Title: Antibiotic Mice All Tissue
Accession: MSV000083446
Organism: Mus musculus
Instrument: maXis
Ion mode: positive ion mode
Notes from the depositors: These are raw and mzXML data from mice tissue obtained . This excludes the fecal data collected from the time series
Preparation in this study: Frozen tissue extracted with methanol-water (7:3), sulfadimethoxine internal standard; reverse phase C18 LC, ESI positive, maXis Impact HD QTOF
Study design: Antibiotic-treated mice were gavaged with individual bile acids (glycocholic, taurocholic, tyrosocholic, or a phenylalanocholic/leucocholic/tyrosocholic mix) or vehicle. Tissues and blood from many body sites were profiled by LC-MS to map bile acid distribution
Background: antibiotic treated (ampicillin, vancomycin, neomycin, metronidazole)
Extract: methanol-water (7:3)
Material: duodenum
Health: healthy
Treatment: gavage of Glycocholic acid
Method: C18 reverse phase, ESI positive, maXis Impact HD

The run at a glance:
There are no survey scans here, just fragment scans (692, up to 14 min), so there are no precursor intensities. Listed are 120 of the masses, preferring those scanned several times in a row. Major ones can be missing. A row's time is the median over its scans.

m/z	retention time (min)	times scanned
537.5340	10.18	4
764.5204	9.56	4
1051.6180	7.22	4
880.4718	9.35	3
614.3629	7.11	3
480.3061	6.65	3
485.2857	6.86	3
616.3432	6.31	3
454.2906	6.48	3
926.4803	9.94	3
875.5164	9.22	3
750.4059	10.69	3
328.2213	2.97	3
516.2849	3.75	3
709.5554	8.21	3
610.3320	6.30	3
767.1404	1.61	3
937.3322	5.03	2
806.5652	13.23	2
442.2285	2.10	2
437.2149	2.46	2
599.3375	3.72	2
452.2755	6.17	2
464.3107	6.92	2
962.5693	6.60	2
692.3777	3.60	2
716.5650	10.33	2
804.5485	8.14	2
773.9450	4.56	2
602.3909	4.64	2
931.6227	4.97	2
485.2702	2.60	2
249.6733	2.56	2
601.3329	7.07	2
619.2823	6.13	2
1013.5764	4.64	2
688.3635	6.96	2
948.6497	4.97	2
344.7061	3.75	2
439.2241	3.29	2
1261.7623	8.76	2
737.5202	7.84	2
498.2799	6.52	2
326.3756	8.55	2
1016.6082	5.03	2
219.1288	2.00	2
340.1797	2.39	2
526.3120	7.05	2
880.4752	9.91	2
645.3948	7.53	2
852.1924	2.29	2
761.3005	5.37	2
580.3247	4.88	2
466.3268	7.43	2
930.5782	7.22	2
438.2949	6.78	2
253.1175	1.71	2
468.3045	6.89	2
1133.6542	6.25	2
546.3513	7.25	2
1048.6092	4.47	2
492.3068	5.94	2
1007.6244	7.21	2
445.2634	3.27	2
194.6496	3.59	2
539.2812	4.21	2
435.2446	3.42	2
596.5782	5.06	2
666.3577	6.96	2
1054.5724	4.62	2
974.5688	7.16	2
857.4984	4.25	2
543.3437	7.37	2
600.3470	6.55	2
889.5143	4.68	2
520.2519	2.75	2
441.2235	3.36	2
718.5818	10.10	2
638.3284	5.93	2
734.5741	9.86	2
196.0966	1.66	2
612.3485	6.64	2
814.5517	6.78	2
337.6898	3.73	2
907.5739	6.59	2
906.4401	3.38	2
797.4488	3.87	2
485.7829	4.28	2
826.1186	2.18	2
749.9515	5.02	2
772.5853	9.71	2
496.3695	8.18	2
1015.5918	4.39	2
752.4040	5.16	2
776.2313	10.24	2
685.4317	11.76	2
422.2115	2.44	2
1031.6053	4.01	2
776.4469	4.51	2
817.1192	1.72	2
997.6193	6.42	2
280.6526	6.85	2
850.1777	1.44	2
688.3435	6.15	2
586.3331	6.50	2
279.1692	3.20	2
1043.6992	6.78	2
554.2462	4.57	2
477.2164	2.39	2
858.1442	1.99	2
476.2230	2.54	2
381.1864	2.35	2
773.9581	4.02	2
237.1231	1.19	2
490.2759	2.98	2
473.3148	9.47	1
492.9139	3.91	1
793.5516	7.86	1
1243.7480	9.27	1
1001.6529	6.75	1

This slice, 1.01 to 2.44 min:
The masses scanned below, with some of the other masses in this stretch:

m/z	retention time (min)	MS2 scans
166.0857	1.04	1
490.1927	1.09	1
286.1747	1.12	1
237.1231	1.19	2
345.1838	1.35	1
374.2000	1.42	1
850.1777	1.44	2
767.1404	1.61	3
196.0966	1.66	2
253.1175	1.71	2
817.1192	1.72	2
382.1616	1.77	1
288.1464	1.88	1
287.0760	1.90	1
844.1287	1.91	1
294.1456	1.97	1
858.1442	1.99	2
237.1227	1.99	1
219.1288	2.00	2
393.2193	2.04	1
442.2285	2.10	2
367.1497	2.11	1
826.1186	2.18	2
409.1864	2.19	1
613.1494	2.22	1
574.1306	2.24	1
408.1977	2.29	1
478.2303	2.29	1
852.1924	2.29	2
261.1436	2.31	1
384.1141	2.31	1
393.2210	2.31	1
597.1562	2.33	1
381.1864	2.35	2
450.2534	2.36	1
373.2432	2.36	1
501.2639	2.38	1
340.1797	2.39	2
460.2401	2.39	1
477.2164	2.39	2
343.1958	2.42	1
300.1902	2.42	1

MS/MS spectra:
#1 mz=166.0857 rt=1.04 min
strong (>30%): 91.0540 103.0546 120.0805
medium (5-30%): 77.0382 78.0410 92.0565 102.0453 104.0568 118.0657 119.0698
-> Mass differences fit CH2O2 to 120.0805, C2H5NO2 to 91.0540. Tentatively Phenylalanine, NC(Cc1ccccc1)C(=O)O or a related isomer (C9H11NO2, [M+H]+). This scan alone may not settle the call.
Structure candidates for C9H11NO2 [M+H]+, most likely first: Phenylalanine, NC(Cc1ccccc1)C(=O)O (29%); other (71%)

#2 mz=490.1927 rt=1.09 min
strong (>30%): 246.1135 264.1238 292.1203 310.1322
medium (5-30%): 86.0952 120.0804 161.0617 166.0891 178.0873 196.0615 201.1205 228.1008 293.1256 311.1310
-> Mass differences fit C12H20O10 to 166.0891. Fragments with one fitting formula: 120.0804 C8H10N+. Possible markers: 120.0804 (phenylalanine immonium).

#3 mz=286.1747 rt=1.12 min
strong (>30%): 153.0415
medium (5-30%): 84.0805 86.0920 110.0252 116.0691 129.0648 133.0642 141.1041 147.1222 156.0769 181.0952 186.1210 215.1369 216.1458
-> Fragments with one fitting formula: 129.0648 C5H9N2O2+, 84.0805 C5H10N+.

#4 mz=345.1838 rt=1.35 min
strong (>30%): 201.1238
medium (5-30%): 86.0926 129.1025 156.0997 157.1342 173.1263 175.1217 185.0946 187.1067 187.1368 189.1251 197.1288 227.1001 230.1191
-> Unassigned.

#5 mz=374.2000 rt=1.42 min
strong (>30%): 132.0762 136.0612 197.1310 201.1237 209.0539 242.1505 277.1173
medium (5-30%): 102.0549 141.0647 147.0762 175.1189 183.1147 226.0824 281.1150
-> Fragments with one fitting formula: 141.0647 C6H9N2O2+, 136.0612 C5H6N5+, 102.0549 C4H8NO2+. Possible markers: 136.0612 (protonated adenine).

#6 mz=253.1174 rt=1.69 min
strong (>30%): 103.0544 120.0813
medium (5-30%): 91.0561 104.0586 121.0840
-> Composition C12H17N2O4+; not identified further.

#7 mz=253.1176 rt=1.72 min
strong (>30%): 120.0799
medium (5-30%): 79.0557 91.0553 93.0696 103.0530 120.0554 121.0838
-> Tentatively H-Phe-Ser-OH, NC(Cc1ccccc1)C(=O)NC(CO)C(=O)O or a related isomer (C12H16N2O4, [M+H]+). Likely class: Carboxylic acids and derivatives.

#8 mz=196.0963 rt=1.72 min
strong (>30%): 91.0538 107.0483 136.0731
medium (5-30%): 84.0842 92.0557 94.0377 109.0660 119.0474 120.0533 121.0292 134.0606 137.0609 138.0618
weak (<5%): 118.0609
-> Tentative composition C10H14NO3+. This spectrum alone may not be enough to confirm it.

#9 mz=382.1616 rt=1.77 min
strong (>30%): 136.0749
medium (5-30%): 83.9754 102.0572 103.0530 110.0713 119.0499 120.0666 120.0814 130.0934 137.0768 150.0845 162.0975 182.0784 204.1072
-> Fragments with one fitting formula: 136.0749 C8H10NO+, 103.0530 C8H7+. Possible markers: 136.0749 (tyrosine immonium).

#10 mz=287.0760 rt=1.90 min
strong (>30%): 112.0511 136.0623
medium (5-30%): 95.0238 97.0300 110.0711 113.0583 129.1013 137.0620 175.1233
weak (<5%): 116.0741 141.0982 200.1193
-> Fragments with one fitting formula: 95.0238 C4H3N2O+. Ranked ion formulas (unconfirmed): C13H11N4O4+ 0.11.

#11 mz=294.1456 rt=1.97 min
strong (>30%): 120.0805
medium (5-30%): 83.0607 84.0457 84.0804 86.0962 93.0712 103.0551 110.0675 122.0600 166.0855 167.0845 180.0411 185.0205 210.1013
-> Tentative composition C17H21NNaO2+.
Structure candidates for C17H21NO2 [M+Na]+, most likely first: Desomorphine, CN1CCC23c4c5ccc(O)c4OC2CCCC3C1C5 (24%); other (76%)

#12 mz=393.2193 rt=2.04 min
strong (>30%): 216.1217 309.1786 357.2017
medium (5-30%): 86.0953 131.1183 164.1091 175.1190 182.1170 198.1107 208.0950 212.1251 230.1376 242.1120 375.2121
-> Fragments with one fitting formula: 86.0953 C5H12N+. Possible markers: 86.0953 (leucine or isoleucine immonium).

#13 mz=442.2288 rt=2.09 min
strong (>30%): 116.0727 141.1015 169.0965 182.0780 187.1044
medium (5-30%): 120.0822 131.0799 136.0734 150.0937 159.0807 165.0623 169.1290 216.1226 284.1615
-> C19H32N5O7+; most likely C19H31N5O7 as [M+H]+. No structure assigned. Likely class: Polypeptides. This scan alone may not settle the call.
Structure candidates for C19H31N5O7 [M+H]+, most likely first: CC(N)C(=O)NC(CO)C(=O)N1CCCC1C(=O)NC(C)C(=O)N1CCCC1C(=O)O (in silico) (9%); CC(NC(=O)C1CCCN1C(=O)C(C)NC(=O)C(N)CO)C(=O)N1CCCC1C(=O)O (in silico) (5%); other (86%)

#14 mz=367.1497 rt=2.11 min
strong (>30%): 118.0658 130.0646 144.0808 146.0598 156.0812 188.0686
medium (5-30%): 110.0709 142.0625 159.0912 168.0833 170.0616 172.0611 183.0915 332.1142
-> C17H23N2O7+; most likely C17H22N2O7 as [M+H]+. No structure assigned. This scan alone may not settle the call.
Structure candidates for C17H22N2O7 [M+H]+, most likely first: 1-beta-D-Glucopyranosyl-L-tryptophan, NC(Cc1cn(C2OC(CO)C(O)C(O)C2O)c2ccccc12)C(=O)O (35%); Tryptophan 2-C-mannoside, NC(Cc1c(C2OC(CO)C(O)C(O)C2O)[nH]c2ccccc12)C(=O)O (8%); NC(Cc1c[nH]c2ccccc12)C(=O)OC1C(O)OC(CO)C(O)C1O (5%); other (52%)

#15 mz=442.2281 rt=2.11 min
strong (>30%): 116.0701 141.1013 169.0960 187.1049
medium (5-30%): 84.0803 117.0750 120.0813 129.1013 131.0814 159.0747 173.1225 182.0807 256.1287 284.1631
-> C19H32N5O7+; most likely C19H31N5O7 as [M+H]+. No structure assigned. Likely class: Polypeptides. This scan alone may not settle the call.
Structure candidates for C19H31N5O7 [M+H]+, most likely first: CC(N)C(=O)NC(CO)C(=O)N1CCCC1C(=O)NC(C)C(=O)N1CCCC1C(=O)O (in silico) (9%); CC(NC(=O)C1CCCN1C(=O)C(C)NC(=O)C(N)CO)C(=O)N1CCCC1C(=O)O (in silico) (5%); other (86%)

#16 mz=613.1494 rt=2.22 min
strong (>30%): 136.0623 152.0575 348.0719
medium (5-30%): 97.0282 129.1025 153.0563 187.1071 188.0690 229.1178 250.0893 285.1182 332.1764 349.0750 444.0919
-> C20H26N10O11P+; most likely C20H25N10O11P as [M+H]+. No structure assigned. Likely class: Purine nucleotides.
Structure candidates for C20H25N10O11P [M+H]+, most likely first: Nc1nc2c(ncn2C2OC(COP(=O)(O)OC3C(CO)OC(n4cnc5c(N)ncnc54)C3O)C(O)C2O)c(=O)[nH]1 (20%); Nc1nc2c(ncn2C2OC(CO)C(OP(=O)(O)OCC3OC(n4cnc5c(N)ncnc54)C(O)C3O)C2O)c(=O)[nH]1 (16%); Nc1nc2c(ncn2C2OC(CO)C(O)C2OP(=O)(O)OCC2OC(n3cnc4c(N)ncnc43)C(O)C2O)c(=O)[nH]1 (14%); COC1OC(n2cnc3c(=O)[nH]c(N)nc32)C(O)C1OP(=O)(O)OCC1OC(n2cnc3c(N)ncnc32)C(O)C1O (4%); other (46%)

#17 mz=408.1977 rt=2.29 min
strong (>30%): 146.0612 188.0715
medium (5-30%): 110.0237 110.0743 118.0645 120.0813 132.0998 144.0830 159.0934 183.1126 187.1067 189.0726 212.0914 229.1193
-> Fragments with one fitting formula: 118.0645 C8H8N+, 110.0237 C5H4NO2+.

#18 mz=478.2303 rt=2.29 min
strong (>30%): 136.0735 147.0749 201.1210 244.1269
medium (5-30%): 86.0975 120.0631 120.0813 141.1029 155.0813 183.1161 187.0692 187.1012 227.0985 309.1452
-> Fragments with one fitting formula: 147.0749 C5H11N2O3+.

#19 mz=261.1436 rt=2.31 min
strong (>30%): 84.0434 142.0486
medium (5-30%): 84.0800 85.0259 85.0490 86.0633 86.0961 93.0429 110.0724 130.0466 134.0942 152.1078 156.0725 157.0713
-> Peaks explained: 142.0486 C6H8NO3+, 86.0961 C5H12N+, 84.0800 C5H10N+, 84.0434 C4H6NO+. C11H21N2O5+; most likely C11H20N2O5 as [M+H]+. No structure assigned. Likely class: Carboxylic acids and derivatives.
Structure candidates for C11H20N2O5 [M+H]+, most likely first: gamma-Glutamylleucine, CC(C)CC(NC(=O)CCC(N)C(=O)O)C(=O)O (21%); gamma-Glu-Ile, CCC(C)C(NC(=O)CCC(N)C(=O)O)C(=O)O (5%); Glu-Leu, CC(C)CC(NC(=O)C(N)CCC(=O)O)C(=O)O (3%); other (71%)

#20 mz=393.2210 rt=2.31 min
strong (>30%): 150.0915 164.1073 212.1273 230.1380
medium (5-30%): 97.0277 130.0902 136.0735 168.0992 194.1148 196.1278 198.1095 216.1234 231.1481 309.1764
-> Fragments with one fitting formula: 97.0277 C5H5O2+.

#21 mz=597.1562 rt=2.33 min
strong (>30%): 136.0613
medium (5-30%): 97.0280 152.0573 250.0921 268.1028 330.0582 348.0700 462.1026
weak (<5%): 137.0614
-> Fragments: 136.0613 C5H6N5+, 97.0280 C5H5O2+. Tentatively Nc1ncnc2c1ncn2C1OC(COP(=O)(O)OC2C(CO)OC(n3cnc4c(N)ncnc43)C2O)C(O)C1O or a related isomer (C20H25N10O10P, [M+H]+). Likely class: Purine nucleotides.
Structure candidates for C20H25N10O10P [M+H]+, most likely first: Nc1ncnc2c1ncn2C1OC(COP(=O)(O)OC2C(CO)OC(n3cnc4c(N)ncnc43)C2O)C(O)C1O (32%); Nc1ncnc2c1ncn2C1OC(COP(=O)(O)OC2C(O)C(CO)OC2n2cnc3c(N)ncnc32)C(O)C1O (10%); Nc1ncnc2c1ncn2C1OC(COP(=O)(O)OCC2OC(n3cnc4c(N)ncnc43)C(O)C2O)C(O)C1O (4%); COC1OC(n2cnc3c(N)ncnc32)C(O)C1OP(=O)(O)OCC1OC(n2cnc3c(N)ncnc32)C(O)C1O (4%); other (50%)

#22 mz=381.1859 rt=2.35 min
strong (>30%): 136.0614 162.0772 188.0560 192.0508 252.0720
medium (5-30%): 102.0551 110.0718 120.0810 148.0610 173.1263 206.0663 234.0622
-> Fragments with one fitting formula: 148.0610 C6H6N5+, 102.0551 C4H8NO2+.

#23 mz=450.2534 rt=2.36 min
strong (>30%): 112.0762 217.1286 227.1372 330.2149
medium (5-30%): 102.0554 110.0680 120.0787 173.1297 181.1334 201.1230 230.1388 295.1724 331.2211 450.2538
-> No annotation.

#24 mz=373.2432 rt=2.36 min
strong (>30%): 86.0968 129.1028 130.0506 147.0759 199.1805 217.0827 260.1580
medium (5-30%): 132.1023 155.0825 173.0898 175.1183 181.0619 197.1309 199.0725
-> Tentative composition C17H33N4O5+.
Structure candidates for C17H32N4O5 [M+H]+, most likely first: Ile-Ile-Gln, CCC(C)C(N)C(=O)NC(C(=O)NC(CCC(N)=O)C(=O)O)C(C)CC (34%); Ile-Leu-Gln, CCC(C)C(N)C(=O)NC(CC(C)C)C(=O)NC(CCC(N)=O)C(=O)O (6%); Leu-Ile-Gln, CCC(C)C(NC(=O)C(N)CC(C)C)C(=O)NC(CCC(N)=O)C(=O)O (6%); Leu-Leu-Gln, CC(C)CC(N)C(=O)NC(CC(C)C)C(=O)NC(CCC(N)=O)C(=O)O (5%); other (49%)

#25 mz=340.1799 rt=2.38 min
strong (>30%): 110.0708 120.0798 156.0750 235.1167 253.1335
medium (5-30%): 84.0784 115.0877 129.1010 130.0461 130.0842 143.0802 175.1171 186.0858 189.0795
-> Fragments with one fitting formula: 143.0802 C6H11N2O2+, 120.0798 C8H10N+, 110.0708 C5H8N3+. Possible markers: 120.0798 (phenylalanine immonium), 110.0708 (histidine immonium).

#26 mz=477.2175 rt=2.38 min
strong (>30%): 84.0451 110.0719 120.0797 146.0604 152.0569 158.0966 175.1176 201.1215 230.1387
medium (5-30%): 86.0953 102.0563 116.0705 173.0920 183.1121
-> Fragments with one fitting formula: 120.0797 C8H10N+, 116.0705 C5H10NO2+, 86.0953 C5H12N+. Possible markers: 120.0797 (phenylalanine immonium), 86.0953 (leucine or isoleucine immonium).

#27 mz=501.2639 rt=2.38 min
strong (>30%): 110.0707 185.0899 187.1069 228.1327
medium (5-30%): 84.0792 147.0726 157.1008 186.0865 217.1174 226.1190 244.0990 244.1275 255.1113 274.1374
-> Fragments with one fitting formula: 157.1008 C12H13+, 110.0707 C5H8N3+. Possible markers: 110.0707 (histidine immonium).

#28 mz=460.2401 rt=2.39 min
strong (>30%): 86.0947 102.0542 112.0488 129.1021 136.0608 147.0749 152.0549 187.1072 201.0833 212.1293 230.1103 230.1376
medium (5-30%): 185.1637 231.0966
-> Tentative composition C19H34N5O8+. This scan alone may not settle the call.

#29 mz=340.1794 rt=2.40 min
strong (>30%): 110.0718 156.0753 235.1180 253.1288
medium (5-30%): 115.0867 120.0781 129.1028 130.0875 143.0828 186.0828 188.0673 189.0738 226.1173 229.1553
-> Fragments with one fitting formula: 156.0753 C6H10N3O2+, 115.0867 C5H11N2O+.

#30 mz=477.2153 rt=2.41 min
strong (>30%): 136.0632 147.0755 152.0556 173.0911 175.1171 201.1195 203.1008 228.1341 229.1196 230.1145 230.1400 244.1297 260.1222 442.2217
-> Fragments with one fitting formula: 173.0911 C7H13N2O3+, 147.0755 C5H11N2O3+.

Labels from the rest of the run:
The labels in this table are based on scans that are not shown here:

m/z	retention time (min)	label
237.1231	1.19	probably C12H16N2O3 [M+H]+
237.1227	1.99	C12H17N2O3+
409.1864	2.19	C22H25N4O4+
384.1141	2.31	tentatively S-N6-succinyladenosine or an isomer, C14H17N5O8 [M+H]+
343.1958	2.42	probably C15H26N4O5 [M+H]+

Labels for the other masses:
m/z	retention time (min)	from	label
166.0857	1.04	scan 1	tentatively Phenylalanine or an isomer, C9H11NO2 [M+H]+
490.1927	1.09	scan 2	unassigned
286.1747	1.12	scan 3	unassigned
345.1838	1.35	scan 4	unassigned
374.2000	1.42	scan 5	unassigned
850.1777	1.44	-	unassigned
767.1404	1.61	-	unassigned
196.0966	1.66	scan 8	tentatively C10H14NO3+
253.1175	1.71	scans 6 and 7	tentatively H-Phe-Ser-OH or an isomer, C12H16N2O4 [M+H]+
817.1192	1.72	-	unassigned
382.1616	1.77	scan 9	unassigned
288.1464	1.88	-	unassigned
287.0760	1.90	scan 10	unassigned
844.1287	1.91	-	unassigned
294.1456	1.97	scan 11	tentatively C17H21NNaO2+
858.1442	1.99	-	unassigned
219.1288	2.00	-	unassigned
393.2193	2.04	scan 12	unassigned
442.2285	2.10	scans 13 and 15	probably C19H31N5O7 [M+H]+
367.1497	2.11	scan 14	probably C17H22N2O7 [M+H]+
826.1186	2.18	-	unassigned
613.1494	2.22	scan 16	probably C20H25N10O11P [M+H]+
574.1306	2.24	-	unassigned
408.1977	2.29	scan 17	unassigned
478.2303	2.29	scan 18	unassigned
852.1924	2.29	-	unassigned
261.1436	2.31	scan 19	probably C11H20N2O5 [M+H]+
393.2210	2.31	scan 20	unassigned
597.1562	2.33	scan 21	tentatively Nc1ncnc2c1ncn2C1OC(COP(=O)(O)OC2C(CO)OC(n3cnc4c(N)ncnc43)C2O)C(O)C1O or an isomer, C20H25N10O10P [M+H]+
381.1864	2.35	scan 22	unassigned
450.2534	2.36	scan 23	unassigned
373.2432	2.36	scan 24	tentatively C17H33N4O5+
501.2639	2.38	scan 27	unassigned
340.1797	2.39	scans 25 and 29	unassigned
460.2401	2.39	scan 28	tentatively C19H34N5O8+
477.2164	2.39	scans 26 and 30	unassigned
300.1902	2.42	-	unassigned